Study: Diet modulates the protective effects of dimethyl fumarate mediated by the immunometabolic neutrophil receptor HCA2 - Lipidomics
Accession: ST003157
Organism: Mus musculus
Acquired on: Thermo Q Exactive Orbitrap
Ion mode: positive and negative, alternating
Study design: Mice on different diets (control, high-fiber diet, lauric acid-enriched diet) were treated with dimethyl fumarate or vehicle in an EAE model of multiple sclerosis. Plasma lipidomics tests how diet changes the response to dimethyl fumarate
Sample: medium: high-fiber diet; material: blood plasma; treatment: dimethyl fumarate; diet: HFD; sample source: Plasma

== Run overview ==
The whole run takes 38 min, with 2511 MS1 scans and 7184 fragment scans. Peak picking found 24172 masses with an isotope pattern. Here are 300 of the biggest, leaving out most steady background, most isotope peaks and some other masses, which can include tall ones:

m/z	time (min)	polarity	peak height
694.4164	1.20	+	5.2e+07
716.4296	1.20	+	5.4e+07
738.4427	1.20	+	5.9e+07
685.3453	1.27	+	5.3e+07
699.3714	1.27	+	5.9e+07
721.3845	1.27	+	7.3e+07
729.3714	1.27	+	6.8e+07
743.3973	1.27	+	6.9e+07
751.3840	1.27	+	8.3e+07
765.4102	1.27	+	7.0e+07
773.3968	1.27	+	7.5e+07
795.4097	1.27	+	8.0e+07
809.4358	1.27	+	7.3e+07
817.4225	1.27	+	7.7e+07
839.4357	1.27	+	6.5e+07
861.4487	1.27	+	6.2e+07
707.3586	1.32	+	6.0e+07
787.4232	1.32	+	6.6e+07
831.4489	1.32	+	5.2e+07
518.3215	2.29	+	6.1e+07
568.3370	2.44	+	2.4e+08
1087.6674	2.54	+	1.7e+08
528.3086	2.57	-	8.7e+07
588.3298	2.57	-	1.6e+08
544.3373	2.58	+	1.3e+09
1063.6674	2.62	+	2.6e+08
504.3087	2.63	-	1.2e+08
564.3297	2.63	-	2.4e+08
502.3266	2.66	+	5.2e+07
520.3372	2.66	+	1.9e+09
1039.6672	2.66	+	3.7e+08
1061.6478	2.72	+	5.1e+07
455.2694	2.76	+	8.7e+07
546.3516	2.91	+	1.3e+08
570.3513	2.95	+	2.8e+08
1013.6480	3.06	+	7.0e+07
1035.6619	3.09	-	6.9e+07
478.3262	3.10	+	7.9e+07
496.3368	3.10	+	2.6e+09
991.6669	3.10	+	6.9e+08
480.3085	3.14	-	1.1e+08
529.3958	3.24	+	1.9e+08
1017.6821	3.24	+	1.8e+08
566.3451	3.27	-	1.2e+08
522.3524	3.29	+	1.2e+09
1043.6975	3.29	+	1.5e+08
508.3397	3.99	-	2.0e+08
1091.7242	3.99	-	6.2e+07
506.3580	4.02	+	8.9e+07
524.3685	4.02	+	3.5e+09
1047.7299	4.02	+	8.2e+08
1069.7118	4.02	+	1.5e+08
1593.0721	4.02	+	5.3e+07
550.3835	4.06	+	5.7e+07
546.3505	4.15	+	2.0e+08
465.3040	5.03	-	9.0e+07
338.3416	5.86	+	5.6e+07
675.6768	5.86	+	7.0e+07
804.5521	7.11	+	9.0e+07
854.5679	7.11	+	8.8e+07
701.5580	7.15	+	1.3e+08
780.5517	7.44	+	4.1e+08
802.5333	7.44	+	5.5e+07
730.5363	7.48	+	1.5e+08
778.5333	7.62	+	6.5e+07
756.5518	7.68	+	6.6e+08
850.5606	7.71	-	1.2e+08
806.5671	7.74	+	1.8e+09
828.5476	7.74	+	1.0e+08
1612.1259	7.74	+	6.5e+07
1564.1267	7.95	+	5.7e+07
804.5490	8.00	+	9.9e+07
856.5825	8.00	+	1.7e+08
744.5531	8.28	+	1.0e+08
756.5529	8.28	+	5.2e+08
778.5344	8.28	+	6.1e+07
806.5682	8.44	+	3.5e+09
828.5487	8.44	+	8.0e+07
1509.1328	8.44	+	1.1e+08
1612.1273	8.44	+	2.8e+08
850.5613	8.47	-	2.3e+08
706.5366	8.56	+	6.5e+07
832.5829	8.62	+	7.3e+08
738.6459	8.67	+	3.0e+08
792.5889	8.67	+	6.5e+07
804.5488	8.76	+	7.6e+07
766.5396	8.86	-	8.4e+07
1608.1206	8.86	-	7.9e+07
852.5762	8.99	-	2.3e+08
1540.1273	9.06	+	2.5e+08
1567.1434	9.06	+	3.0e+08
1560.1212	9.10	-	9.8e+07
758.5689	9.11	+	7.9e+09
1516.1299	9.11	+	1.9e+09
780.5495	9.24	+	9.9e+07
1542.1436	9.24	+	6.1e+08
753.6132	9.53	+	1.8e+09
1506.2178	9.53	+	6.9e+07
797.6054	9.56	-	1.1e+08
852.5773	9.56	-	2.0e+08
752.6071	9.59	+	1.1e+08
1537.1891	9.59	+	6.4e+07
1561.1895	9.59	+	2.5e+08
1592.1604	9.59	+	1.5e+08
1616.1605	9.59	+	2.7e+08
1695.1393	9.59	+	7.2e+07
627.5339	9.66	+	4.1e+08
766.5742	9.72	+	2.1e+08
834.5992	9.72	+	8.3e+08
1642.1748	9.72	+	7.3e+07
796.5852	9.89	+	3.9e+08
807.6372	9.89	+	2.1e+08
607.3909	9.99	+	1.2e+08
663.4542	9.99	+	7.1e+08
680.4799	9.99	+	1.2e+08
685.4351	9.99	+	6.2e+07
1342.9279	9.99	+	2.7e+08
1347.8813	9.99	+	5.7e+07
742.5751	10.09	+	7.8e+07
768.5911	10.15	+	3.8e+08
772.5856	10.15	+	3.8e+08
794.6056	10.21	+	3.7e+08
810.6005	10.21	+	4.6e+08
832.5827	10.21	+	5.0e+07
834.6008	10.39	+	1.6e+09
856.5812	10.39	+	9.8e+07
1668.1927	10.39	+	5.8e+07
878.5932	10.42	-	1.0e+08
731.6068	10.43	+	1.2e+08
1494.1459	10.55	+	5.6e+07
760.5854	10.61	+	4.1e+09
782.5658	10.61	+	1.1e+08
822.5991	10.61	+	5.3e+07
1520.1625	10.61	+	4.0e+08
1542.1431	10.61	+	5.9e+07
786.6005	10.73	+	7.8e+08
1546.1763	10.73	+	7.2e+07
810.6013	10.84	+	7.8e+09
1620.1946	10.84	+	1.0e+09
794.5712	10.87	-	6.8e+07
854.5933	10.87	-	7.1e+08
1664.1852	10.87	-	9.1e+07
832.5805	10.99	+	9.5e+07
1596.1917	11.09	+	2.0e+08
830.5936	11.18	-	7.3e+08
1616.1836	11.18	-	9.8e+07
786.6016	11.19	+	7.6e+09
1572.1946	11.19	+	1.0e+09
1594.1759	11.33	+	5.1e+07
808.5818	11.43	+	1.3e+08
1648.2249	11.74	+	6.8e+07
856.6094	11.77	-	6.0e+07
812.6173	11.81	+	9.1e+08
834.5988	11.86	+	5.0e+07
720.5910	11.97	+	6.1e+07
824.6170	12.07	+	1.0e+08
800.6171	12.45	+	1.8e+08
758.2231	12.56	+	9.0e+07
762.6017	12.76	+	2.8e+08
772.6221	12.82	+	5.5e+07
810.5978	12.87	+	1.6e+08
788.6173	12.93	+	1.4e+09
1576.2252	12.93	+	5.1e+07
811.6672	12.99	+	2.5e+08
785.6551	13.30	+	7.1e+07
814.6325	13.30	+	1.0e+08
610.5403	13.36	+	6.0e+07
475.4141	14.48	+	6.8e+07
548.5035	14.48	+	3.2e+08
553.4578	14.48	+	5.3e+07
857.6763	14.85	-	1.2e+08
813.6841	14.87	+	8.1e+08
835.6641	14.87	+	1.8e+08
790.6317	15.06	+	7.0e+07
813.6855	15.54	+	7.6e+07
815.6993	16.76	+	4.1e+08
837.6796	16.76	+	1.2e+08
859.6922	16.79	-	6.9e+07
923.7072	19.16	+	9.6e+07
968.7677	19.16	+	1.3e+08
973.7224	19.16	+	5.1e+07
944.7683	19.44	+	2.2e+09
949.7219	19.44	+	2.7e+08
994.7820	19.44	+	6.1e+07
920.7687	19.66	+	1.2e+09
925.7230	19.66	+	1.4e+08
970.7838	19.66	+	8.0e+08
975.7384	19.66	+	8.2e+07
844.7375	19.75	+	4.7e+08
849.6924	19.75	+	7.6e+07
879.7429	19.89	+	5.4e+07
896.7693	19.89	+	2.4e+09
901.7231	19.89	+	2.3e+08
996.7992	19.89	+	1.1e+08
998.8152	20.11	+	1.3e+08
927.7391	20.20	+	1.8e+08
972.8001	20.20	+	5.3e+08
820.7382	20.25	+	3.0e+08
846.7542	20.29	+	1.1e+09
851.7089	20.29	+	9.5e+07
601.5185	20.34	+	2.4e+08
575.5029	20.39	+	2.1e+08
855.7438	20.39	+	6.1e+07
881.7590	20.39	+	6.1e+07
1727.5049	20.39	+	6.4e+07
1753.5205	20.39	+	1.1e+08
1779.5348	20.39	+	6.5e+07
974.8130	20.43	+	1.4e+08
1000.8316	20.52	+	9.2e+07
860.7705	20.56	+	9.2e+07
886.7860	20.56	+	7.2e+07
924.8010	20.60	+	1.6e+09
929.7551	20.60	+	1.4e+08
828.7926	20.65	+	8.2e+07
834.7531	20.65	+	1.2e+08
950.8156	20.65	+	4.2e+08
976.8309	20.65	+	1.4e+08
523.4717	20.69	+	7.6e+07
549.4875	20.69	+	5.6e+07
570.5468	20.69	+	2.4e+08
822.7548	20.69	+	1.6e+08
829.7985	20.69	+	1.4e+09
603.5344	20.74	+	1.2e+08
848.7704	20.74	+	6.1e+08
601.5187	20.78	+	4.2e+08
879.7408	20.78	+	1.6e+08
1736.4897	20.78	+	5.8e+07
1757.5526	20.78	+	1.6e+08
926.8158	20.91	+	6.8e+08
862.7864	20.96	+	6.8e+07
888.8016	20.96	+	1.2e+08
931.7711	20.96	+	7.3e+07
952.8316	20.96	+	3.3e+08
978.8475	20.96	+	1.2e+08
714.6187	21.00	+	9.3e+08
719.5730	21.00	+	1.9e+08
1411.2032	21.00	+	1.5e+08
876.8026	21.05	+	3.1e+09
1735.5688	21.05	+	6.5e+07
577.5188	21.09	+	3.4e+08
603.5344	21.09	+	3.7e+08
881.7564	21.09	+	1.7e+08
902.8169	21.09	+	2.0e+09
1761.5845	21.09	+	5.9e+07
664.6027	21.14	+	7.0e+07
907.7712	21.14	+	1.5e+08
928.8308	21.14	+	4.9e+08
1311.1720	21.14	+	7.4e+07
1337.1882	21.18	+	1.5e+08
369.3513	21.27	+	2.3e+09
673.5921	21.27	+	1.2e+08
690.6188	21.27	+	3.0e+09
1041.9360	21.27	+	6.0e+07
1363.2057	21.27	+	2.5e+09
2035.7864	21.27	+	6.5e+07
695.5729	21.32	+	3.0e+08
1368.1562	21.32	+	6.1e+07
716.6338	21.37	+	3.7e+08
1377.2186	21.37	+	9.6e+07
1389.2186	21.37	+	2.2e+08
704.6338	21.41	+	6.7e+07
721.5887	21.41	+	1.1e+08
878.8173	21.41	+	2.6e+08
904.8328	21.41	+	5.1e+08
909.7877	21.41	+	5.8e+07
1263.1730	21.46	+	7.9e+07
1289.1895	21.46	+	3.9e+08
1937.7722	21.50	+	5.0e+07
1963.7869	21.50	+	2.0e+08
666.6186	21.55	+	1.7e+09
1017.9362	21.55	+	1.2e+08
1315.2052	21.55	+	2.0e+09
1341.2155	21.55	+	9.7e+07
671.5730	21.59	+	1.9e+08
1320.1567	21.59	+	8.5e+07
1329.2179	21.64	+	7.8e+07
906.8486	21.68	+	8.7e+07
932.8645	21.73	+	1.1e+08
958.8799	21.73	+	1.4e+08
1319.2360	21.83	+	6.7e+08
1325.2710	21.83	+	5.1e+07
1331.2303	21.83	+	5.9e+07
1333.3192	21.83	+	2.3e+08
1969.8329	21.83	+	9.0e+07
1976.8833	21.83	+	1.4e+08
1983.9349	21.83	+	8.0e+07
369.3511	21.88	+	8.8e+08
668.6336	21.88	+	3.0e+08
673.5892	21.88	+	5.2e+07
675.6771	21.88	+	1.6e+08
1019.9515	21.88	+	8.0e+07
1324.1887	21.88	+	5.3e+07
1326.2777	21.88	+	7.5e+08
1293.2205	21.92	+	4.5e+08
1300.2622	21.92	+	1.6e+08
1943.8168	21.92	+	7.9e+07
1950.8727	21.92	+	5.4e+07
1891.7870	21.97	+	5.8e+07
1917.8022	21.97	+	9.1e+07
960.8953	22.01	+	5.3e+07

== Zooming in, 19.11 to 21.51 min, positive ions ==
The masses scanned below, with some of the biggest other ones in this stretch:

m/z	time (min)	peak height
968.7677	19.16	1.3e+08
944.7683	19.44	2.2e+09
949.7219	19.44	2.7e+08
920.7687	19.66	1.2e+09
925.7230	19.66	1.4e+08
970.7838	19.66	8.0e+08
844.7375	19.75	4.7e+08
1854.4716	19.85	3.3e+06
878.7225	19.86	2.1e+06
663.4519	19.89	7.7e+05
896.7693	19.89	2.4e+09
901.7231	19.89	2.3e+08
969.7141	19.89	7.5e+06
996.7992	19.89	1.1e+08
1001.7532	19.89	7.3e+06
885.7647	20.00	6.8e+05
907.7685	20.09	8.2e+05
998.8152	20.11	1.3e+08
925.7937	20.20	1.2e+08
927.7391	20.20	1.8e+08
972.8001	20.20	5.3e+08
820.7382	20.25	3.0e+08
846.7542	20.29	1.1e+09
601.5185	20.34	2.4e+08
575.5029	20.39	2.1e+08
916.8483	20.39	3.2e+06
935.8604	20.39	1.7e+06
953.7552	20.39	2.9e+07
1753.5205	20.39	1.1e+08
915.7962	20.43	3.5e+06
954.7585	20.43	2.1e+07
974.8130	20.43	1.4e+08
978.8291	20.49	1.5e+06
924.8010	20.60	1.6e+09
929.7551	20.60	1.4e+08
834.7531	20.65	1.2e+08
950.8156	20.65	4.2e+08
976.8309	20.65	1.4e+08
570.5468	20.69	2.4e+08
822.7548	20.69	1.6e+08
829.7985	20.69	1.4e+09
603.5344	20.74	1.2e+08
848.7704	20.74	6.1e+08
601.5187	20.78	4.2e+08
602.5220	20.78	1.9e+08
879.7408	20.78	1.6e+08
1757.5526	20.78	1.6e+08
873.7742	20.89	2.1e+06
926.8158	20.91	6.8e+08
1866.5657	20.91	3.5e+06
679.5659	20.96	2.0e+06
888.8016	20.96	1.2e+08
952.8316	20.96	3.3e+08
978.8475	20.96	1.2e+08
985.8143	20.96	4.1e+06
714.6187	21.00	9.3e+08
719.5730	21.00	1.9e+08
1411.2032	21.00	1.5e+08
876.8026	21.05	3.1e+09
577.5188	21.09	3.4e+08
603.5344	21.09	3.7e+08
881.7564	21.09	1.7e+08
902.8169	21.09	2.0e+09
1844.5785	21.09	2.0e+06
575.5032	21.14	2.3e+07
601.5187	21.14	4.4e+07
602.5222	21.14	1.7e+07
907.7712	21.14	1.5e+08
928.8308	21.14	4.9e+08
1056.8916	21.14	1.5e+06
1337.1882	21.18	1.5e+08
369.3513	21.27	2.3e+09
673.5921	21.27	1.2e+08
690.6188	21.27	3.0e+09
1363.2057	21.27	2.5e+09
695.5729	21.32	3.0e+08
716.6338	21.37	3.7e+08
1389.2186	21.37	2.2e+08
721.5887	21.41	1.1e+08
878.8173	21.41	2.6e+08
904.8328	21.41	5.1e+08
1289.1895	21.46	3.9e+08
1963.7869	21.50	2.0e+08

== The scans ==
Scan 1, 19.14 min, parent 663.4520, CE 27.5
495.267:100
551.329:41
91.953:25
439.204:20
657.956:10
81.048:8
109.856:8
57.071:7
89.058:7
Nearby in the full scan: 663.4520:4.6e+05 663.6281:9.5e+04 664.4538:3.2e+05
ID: [M+H]+ of C42H63O4P, probably Tris(2,4-di-tert-butylphenyl)phosphate, CC(C)(C)c1ccc(OP(=O)(Oc2ccc(C(C)(C)C)cc2C(C)(C)C)Oc2ccc(C(C)(C)C)cc2C(C)(C)C)c(C(C)(C)C)c1. (p = 0.75).
Structure candidates for C42H63O4P [M+H]+, most likely first:
Tris(2,4-di-tert-butylphenyl)phosphate, CC(C)(C)c1ccc(OP(=O)(Oc2ccc(C(C)(C)C)cc2C(C)(C)C)Oc2ccc(C(C)(C)C)cc2C(C)(C)C)c(C(C)(C)C)c1: 0.75
tris(3,5-ditert-butylphenyl) phosphate, CC(C)(C)c1cc(OP(=O)(Oc2cc(C(C)(C)C)cc(C(C)(C)C)c2)Oc2cc(C(C)(C)C)cc(C(C)(C)C)c2)cc(C(C)(C)C)c1: 0.04
none of these: 0.21
Annotated peaks:
m/z 551.329 C34H48O4P+ (C8H16 lost)
m/z 495.267 C30H40O4P+ (C12H24 lost)
m/z 439.204 C26H32O4P+
m/z 57.071 C4H9+ (*C(C)(C)C)

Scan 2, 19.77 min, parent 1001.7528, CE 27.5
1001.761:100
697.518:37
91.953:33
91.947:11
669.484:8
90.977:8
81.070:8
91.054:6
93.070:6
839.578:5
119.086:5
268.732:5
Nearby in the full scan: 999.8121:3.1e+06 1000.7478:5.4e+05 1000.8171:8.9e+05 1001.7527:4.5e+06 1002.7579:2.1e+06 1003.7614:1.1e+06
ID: Ion formula probably C65H102NaO6+.
Annotated peaks:
m/z 1001.761 precursor
m/z 669.484 C43H66NaO4+
m/z 119.086 C9H11+
m/z 93.070 C7H9+
m/z 91.054 C7H7+
m/z 81.070 C6H9+

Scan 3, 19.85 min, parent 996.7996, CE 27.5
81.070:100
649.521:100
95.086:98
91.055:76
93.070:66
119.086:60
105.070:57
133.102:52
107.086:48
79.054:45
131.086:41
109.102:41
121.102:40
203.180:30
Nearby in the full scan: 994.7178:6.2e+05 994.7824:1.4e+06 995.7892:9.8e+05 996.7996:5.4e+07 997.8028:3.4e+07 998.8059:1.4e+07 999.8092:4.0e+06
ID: Ion formula probably C65H106NO6+.
Annotated peaks:
m/z 649.521 C43H69O4+
m/z 203.180 C15H23+
m/z 133.102 C10H13+
m/z 131.086 C10H11+
m/z 121.102 C9H13+
m/z 119.086 C9H11+
m/z 109.102 C8H13+
m/z 107.086 C8H11+
m/z 105.070 C8H9+
m/z 95.086 C7H11+
m/z 93.070 C7H9+
m/z 91.055 C7H7+
m/z 81.070 C6H9+
m/z 79.054 C6H7+

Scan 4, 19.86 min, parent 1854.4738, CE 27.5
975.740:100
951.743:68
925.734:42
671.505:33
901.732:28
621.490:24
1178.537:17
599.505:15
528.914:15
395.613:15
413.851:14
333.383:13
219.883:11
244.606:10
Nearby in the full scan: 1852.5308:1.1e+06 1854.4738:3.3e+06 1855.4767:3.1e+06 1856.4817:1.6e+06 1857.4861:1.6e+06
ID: Ion formula probably C122H197O12+. This ion alone may not settle the call. Some main peaks are unassigned, so the spectrum may be mixed.

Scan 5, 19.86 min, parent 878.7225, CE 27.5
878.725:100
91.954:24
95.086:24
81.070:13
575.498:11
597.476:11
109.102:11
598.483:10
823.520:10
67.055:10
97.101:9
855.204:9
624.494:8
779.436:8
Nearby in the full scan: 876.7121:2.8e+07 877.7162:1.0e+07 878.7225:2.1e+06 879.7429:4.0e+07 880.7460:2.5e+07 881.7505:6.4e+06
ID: Ion formula probably C54H97NNaO6+. This ion alone may not settle the call. (p = 0.76).
Annotated peaks:
m/z 878.725 precursor
m/z 624.494 C38H67NNaO4+
m/z 109.102 C8H13+
m/z 97.101 C7H13+
m/z 95.086 C7H11+
m/z 81.070 C6H9+
m/z 67.055 C5H7+

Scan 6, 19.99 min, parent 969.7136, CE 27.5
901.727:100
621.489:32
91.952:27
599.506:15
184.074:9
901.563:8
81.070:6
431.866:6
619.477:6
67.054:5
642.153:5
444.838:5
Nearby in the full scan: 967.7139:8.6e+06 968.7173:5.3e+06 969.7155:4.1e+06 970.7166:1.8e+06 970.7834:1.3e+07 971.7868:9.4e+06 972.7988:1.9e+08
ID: Low-mass fragments fit 81.070 C6H9+, 67.054 C5H7+.

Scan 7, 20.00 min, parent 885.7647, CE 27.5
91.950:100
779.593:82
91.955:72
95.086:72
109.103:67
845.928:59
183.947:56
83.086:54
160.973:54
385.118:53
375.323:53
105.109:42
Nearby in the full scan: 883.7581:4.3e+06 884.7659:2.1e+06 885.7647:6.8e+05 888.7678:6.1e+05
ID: Ion formula probably C55H101N2O6+. This ion alone may not settle the call. Some main peaks are unassigned, so the spectrum may be mixed.

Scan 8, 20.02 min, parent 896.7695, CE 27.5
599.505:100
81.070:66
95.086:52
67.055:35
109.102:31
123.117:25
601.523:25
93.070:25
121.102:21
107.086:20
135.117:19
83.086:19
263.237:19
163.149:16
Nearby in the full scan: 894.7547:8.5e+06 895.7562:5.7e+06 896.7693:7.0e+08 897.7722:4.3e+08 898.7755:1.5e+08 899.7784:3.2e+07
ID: [M+NH4]+ of TG 54:6, C57H98O6 (rule-based lipid annotation).
Annotated peaks:
m/z 601.523 C39H69O4+
m/z 599.505 C39H67O4+
m/z 263.237 C18H31O+
m/z 163.149 C12H19+
m/z 135.117 C10H15+
m/z 123.117 C9H15+
m/z 121.102 C9H13+
m/z 109.102 C8H13+
m/z 107.086 C8H11+
m/z 95.086 C7H11+
m/z 93.070 C7H9+
m/z 83.086 C6H11+
m/z 81.070 C6H9+
m/z 67.055 C5H7+

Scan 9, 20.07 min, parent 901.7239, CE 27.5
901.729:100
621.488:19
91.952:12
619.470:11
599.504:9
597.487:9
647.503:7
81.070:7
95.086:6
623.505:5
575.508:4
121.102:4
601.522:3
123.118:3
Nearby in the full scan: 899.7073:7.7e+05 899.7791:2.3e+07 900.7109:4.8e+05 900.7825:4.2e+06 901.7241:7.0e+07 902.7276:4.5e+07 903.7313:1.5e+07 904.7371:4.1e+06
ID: Comes out with scan 8, and the two masses fit one molecule, C57H98O6, as [M+NH4]+ there and [M+Na]+ here. That would make the ion C57H98NaO6+.
Annotated peaks:
m/z 901.729 precursor
m/z 575.508 C37H67O4+
m/z 123.118 C9H15+
m/z 121.102 C9H13+
m/z 95.086 C7H11+
m/z 81.070 C6H9+

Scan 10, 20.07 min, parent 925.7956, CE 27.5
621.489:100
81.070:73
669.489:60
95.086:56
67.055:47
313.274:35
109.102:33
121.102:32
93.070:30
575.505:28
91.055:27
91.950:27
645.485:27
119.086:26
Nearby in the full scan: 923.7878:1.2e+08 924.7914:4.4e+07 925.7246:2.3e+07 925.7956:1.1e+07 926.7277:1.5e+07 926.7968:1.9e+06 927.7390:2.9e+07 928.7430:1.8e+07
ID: The ion is C58H105N2O6+. This ion alone may not settle the call. (p = 0.98).
Annotated peaks:
m/z 645.485 C38H65N2O6+
m/z 621.489 C36H65N2O6+
m/z 313.274 C19H37O3+
m/z 121.102 C9H13+
m/z 119.086 C9H11+
m/z 109.102 C8H13+
m/z 95.086 C7H11+
m/z 93.070 C7H9+
m/z 91.055 C7H7+
m/z 81.070 C6H9+
m/z 67.055 C5H7+

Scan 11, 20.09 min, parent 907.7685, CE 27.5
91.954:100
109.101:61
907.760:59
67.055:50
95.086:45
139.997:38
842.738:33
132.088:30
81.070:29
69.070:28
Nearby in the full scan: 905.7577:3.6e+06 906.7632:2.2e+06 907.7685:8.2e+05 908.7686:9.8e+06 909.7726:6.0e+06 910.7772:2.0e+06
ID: Ion formula probably C59H101O6+. What was isolated is the M+2 isotope of that ion. (p = 0.73)

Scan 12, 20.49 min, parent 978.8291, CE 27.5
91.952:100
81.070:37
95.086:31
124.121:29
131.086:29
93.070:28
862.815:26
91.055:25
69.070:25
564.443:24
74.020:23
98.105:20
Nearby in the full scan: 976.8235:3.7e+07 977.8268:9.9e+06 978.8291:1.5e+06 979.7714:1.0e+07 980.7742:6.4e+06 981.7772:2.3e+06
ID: Low-mass fragments fit 131.086 C10H11+, 95.086 C7H11+, 93.070 C7H9+, 91.055 C7H7+, 81.070 C6H9+, 69.070 C5H9+.

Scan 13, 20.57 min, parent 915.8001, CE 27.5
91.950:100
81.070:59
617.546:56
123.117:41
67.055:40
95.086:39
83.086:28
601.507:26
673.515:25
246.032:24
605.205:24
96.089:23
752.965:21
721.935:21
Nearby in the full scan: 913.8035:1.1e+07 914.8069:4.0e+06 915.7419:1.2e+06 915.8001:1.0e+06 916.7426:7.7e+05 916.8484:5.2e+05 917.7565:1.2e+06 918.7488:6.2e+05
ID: Low-mass fragments fit 123.117 C9H15+, 95.086 C7H11+, 83.086 C6H11+, 81.070 C6H9+, 67.055 C5H7+. The spectrum may be mixed.

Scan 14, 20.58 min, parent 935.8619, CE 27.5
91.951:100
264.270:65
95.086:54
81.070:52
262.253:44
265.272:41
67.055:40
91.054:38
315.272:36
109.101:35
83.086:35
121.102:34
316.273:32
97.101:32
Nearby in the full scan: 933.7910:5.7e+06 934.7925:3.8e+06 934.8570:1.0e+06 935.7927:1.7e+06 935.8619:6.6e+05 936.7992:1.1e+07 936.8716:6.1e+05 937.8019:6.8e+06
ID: Low-mass fragments fit 121.102 C9H13+, 109.101 C8H13+, 97.101 C7H13+, 95.086 C7H11+, 91.054 C7H7+, 83.086 C6H11+, 81.070 C6H9+, 67.055 C5H7+. The spectrum may be mixed.

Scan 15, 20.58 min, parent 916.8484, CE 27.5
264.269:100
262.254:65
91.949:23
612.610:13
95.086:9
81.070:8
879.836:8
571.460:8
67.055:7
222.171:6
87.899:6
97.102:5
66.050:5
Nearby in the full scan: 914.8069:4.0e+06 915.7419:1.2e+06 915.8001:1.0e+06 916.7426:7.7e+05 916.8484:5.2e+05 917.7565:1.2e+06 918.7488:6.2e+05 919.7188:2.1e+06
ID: Low-mass fragments fit 97.102 C7H13+, 95.086 C7H11+, 81.070 C6H9+, 67.055 C5H7+. The spectrum may be mixed.

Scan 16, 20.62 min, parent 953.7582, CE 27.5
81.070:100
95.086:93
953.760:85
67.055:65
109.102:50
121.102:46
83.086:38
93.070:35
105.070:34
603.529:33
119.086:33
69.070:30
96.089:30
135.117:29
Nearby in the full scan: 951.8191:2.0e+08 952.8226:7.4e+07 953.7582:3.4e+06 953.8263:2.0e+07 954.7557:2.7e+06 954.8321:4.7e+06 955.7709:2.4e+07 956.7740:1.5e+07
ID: Ion formula probably C61H102NaO6+. The spectrum may be mixed.
Annotated peaks:
m/z 953.760 precursor
m/z 135.117 C10H15+
m/z 121.102 C9H13+
m/z 119.086 C9H11+
m/z 109.102 C8H13+
m/z 105.070 C8H9+
m/z 95.086 C7H11+
m/z 93.070 C7H9+
m/z 83.086 C6H11+
m/z 81.070 C6H9+
m/z 69.070 C5H9+
m/z 67.055 C5H7+

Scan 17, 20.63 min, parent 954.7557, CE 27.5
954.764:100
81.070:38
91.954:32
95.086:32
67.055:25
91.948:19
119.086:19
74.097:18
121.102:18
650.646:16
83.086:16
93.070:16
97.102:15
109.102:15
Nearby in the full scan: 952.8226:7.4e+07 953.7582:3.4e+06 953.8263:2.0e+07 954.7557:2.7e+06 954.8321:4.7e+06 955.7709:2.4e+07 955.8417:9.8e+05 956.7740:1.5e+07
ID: Ion formula probably C62H100NO6+. (p = 0.58) The spectrum may be mixed.
Annotated peaks:
m/z 954.764 precursor
m/z 650.646 C42H84NO3+
m/z 121.102 C9H13+
m/z 119.086 C9H11+
m/z 109.102 C8H13+
m/z 97.102 C7H13+
m/z 95.086 C7H11+
m/z 93.070 C7H9+
m/z 83.086 C6H11+
m/z 81.070 C6H9+
m/z 67.055 C5H7+

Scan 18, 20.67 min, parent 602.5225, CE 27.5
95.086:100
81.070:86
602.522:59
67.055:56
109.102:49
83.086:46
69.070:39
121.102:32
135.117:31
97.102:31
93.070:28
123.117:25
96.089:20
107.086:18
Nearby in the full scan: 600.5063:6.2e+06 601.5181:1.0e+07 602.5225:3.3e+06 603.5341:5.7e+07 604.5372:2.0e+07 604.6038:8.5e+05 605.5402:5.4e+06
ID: Low-mass fragments fit 135.117 C10H15+, 123.117 C9H15+, 121.102 C9H13+, 109.102 C8H13+, 107.086 C8H11+, 97.102 C7H13+, 95.086 C7H11+, 93.070 C7H9+, 83.086 C6H11+, 81.070 C6H9+, 69.070 C5H9+, 67.055 C5H7+.

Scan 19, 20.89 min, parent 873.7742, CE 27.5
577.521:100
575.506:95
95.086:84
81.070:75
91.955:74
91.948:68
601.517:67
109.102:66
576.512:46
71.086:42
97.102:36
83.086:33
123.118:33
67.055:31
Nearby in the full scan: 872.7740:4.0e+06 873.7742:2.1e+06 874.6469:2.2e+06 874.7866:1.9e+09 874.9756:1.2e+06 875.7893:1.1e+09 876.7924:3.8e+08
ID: Low-mass fragments fit 123.118 C9H15+, 109.102 C8H13+, 97.102 C7H13+, 95.086 C7H11+, 83.086 C6H11+, 81.070 C6H9+, 71.086 C5H11+, 67.055 C5H7+.

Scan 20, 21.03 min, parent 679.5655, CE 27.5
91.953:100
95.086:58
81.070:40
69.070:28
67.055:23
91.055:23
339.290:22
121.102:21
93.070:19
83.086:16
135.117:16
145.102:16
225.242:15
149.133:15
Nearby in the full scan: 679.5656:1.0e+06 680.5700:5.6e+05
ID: Low-mass fragments fit 149.133 C11H17+, 145.102 C11H13+, 135.117 C10H15+, 121.102 C9H13+, 95.086 C7H11+, 93.070 C7H9+, 91.055 C7H7+, 83.086 C6H11+, 81.070 C6H9+, 69.070 C5H9+, 67.055 C5H7+.

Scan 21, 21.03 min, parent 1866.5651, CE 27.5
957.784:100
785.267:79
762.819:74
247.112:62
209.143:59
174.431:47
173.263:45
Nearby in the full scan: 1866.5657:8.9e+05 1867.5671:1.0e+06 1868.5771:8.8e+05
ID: Ion formula probably C122H209O12+. This ion alone may not settle the call. Some main peaks are unassigned, so the spectrum may be mixed.

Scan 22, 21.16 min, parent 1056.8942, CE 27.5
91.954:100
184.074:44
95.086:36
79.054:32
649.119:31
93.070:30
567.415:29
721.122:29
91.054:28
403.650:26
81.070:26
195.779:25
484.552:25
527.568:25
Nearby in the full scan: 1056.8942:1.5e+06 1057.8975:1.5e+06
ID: Low-mass fragments fit 95.086 C7H11+, 93.070 C7H9+, 91.054 C7H7+, 81.070 C6H9+, 79.054 C6H7+.

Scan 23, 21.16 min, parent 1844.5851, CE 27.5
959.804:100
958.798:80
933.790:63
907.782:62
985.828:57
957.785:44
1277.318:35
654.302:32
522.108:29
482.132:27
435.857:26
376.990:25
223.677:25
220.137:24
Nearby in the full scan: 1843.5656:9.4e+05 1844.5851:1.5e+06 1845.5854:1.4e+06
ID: Ion formula probably C118H212NaO12+. This ion alone may not settle the call. Some main peaks are unassigned, so the spectrum may be mixed.

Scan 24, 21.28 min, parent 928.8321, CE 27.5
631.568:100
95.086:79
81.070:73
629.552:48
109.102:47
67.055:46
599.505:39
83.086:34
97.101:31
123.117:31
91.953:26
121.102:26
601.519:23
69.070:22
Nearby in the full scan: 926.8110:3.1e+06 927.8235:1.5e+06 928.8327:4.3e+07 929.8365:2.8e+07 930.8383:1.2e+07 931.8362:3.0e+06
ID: [M+NH4]+ of TG 56:4, C59H106O6 (rule-based lipid annotation). Only the total of carbons and double bonds is known.
Annotated peaks:
m/z 631.568 C41H75O4+
m/z 629.552 C41H73O4+
m/z 601.519 C39H69O4+
m/z 599.505 C39H67O4+
m/z 123.117 C9H15+
m/z 121.102 C9H13+
m/z 109.102 C8H13+
m/z 97.101 C7H13+
m/z 95.086 C7H11+
m/z 83.086 C6H11+
m/z 81.070 C6H9+
m/z 69.070 C5H9+
m/z 67.055 C5H7+

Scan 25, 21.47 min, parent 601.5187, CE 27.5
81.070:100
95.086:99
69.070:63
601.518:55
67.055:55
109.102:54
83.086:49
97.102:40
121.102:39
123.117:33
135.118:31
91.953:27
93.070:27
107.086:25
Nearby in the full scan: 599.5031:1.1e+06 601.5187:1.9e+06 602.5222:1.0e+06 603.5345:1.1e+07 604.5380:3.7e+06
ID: Appears at about the same time as scan 24, whose fragments include this mass, so it may be a piece broken off in the ion source. Without that clue: Likely formula C39H70O5 ([M+H-H2O]+, ion C39H69O4+). (p = 0.87).
Annotated peaks:
m/z 601.518 precursor
m/z 135.118 C10H15+
m/z 123.117 C9H15+
m/z 121.102 C9H13+
m/z 109.102 C8H13+
m/z 107.086 C8H11+
m/z 97.102 C7H13+
m/z 95.086 C7H11+
m/z 93.070 C7H9+
m/z 83.086 C6H11+
m/z 81.070 C6H9+
m/z 69.070 C5H9+
m/z 67.055 C5H7+

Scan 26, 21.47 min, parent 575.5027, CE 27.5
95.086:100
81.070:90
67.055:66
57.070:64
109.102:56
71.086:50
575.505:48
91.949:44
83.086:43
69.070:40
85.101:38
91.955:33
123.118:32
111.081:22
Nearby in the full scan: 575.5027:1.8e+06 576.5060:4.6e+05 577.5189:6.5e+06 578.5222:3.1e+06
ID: Ion formula probably C37H67O4+. The call may need more than this one scan. (p = 0.60).
Annotated peaks:
m/z 575.505 precursor
m/z 123.118 C9H15+
m/z 111.081 C7H11O+
m/z 109.102 C8H13+
m/z 95.086 C7H11+
m/z 85.101 C6H13+
m/z 83.086 C6H11+
m/z 81.070 C6H9+
m/z 71.086 C5H11+
m/z 69.070 C5H9+
m/z 67.055 C5H7+
m/z 57.070 C4H9+

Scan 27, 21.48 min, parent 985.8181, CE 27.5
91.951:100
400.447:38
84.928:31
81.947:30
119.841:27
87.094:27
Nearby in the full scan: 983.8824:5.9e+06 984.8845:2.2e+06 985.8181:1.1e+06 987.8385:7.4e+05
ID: The ion is C63H110NaO6+. This ion alone may not settle the call. Some main peaks are unassigned, so the spectrum may be mixed.

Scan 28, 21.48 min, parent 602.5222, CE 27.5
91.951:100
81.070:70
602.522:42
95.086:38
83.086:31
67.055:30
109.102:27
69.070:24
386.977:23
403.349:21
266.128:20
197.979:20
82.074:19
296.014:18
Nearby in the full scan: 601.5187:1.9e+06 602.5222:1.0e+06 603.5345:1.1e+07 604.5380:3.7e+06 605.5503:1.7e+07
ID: The ion is C39H69O4+. What was isolated is the M+1 isotope of that ion.

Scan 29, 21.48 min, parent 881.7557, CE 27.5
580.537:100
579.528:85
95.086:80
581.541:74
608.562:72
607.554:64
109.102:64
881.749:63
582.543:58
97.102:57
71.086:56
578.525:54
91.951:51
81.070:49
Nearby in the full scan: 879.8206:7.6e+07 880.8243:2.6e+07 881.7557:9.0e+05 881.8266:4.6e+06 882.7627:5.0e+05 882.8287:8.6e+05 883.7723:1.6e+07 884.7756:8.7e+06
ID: Low-mass fragments fit 109.102 C8H13+, 97.102 C7H13+, 95.086 C7H11+, 81.070 C6H9+, 71.086 C5H11+. The spectrum may be mixed.

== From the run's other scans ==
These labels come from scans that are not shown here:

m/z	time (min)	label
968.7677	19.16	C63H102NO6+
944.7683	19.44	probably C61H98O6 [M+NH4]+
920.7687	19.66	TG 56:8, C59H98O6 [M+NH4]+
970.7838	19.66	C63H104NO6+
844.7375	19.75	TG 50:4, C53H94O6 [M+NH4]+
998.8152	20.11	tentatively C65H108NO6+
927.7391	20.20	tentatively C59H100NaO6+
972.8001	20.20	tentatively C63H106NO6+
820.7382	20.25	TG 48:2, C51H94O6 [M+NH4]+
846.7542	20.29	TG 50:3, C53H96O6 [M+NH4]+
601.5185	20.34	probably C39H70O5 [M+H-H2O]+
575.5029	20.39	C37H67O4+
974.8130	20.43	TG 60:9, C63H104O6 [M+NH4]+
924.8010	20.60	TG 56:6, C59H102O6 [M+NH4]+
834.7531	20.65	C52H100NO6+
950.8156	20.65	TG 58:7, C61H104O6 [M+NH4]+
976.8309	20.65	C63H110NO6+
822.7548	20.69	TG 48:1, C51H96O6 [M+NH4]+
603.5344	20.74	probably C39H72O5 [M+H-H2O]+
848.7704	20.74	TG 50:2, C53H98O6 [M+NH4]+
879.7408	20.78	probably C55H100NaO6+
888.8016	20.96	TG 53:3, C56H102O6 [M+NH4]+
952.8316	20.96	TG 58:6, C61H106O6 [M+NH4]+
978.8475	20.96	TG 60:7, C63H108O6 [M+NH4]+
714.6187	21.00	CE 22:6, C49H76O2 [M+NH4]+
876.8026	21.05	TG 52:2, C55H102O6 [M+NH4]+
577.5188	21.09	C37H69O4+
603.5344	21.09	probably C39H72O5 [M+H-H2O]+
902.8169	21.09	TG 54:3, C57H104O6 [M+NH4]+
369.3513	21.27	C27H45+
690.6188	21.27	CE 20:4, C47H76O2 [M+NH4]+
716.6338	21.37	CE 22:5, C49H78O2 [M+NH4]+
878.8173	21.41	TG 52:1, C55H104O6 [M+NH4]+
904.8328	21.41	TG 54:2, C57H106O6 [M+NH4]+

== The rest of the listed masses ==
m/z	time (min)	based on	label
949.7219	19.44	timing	probably [M+Na]+ of the molecule that gives 944.7683 (C61H98O6)
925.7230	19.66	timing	probably [M+Na]+ of the molecule that gives 920.7687 (TG 56:8)
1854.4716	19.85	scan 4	tentatively C122H197O12+ (the spectrum may be mixed)
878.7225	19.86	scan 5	tentatively C54H97NNaO6+
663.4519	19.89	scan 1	likely Tris(2,4-di-tert-butylphenyl)phosphate, C42H63O4P [M+H]+, usually a lab contaminant
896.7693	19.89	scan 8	TG 54:6, C57H98O6 [M+NH4]+
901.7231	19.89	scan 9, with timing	probably [M+Na]+ of the molecule that gives 896.7693 (TG 54:6)
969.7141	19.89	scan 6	unlabelled
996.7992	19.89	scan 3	tentatively C65H106NO6+
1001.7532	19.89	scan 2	tentatively C65H102NaO6+
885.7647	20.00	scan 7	tentatively C55H101N2O6+ (the spectrum may be mixed)
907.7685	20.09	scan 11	perhaps an isotope peak of C59H101O6+
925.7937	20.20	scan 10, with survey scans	probably an isotope peak of 922.7850, and not the ion that its scan alone suggests
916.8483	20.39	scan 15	unlabelled
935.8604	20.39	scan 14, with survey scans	probably an isotope peak of 934.8583
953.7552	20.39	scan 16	tentatively C61H102NaO6+ (the spectrum may be mixed)
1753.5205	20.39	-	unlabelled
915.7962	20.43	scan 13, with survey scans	probably an isotope peak of 914.7919
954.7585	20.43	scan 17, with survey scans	probably an isotope peak of 953.7552, and not the ion that its scan alone suggests
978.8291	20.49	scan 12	unlabelled
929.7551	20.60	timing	probably [M+Na]+ of the molecule that gives 924.8010 (TG 56:6)
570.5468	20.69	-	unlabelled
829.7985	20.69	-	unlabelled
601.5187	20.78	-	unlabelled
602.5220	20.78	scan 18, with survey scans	probably an isotope peak of 601.5187
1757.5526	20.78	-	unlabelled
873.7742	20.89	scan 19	unlabelled
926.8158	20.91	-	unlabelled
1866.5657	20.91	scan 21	tentatively C122H209O12+ (the spectrum may be mixed)
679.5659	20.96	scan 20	unlabelled
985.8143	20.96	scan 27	probably C63H110NaO6+ (the spectrum may be mixed)
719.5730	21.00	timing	probably [M+Na]+ of the molecule that gives 714.6187 (CE 22:6)
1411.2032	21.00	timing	probably [2M+NH4]+ of the molecule that gives 714.6187 (CE 22:6)
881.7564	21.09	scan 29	unlabelled
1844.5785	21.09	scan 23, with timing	probably [2M+Na]+ of the molecule that gives 928.8308 (TG 56:4)
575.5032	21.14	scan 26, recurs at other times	tentatively C37H67O4+ (perhaps background, or a peak's tail)
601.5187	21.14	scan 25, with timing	C39H69O4+, probably an in-source fragment of the molecule that gives 928.8308 (TG 56:4)
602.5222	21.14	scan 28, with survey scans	probably an isotope peak of 601.5187
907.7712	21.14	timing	probably [M+Na]+ of the molecule that gives 902.8169 (TG 54:3)
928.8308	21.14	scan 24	TG 56:4, C59H106O6 [M+NH4]+
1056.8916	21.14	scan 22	unlabelled
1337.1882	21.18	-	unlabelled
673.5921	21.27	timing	probably [M+H]+ of the molecule that gives 690.6188 (CE 20:4)
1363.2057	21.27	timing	probably [2M+NH4]+ of the molecule that gives 690.6188 (CE 20:4)
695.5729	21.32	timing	probably [M+Na]+ of the molecule that gives 690.6188 (CE 20:4)
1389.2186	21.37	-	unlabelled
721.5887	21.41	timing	probably [M+Na]+ of the molecule that gives 716.6338 (CE 22:5)
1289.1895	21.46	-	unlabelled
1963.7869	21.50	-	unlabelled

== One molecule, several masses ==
- At 19.44 min, 2 masses probably come from one molecule, C61H98O6: 944.7683 [M+NH4]+ and 949.7219 [M+Na]+.
- At 19.66 min, 2 masses probably come from one molecule, TG 56:8 (C59H98O6): 920.7687 [M+NH4]+ and 925.7230 [M+Na]+.
- At 19.89 min, 2 masses probably come from one molecule, TG 54:6 (C57H98O6): 896.7693 [M+NH4]+ and 901.7231 [M+Na]+.
- At 20.60 min, 2 masses probably come from one molecule, TG 56:6 (C59H102O6): 924.8010 [M+NH4]+ and 929.7551 [M+Na]+.
- At 21.00 min, 3 masses probably come from one molecule, CE 22:6 (C49H76O2): 714.6187 [M+NH4]+, 719.5730 [M+Na]+ and 1411.2032 [2M+NH4]+.
- At 21.09 min, 2 masses probably come from one molecule, TG 54:3 (C57H104O6): 902.8169 [M+NH4]+ and 907.7712 [M+Na]+.
- At 21.14 min, 3 masses probably come from one molecule, TG 56:4 (C59H106O6): 928.8308 [M+NH4]+, 1844.5785 [2M+Na]+ and 601.5187 fragment.
- At 21.27 min, 4 masses probably come from one molecule, CE 20:4 (C47H76O2): 690.6188 [M+NH4]+, 673.5921 [M+H]+, 695.5729 [M+Na]+ and 1363.2057 [2M+NH4]+.
- At 21.37 min, 2 masses probably come from one molecule, CE 22:5 (C49H78O2): 716.6338 [M+NH4]+ and 721.5887 [M+Na]+.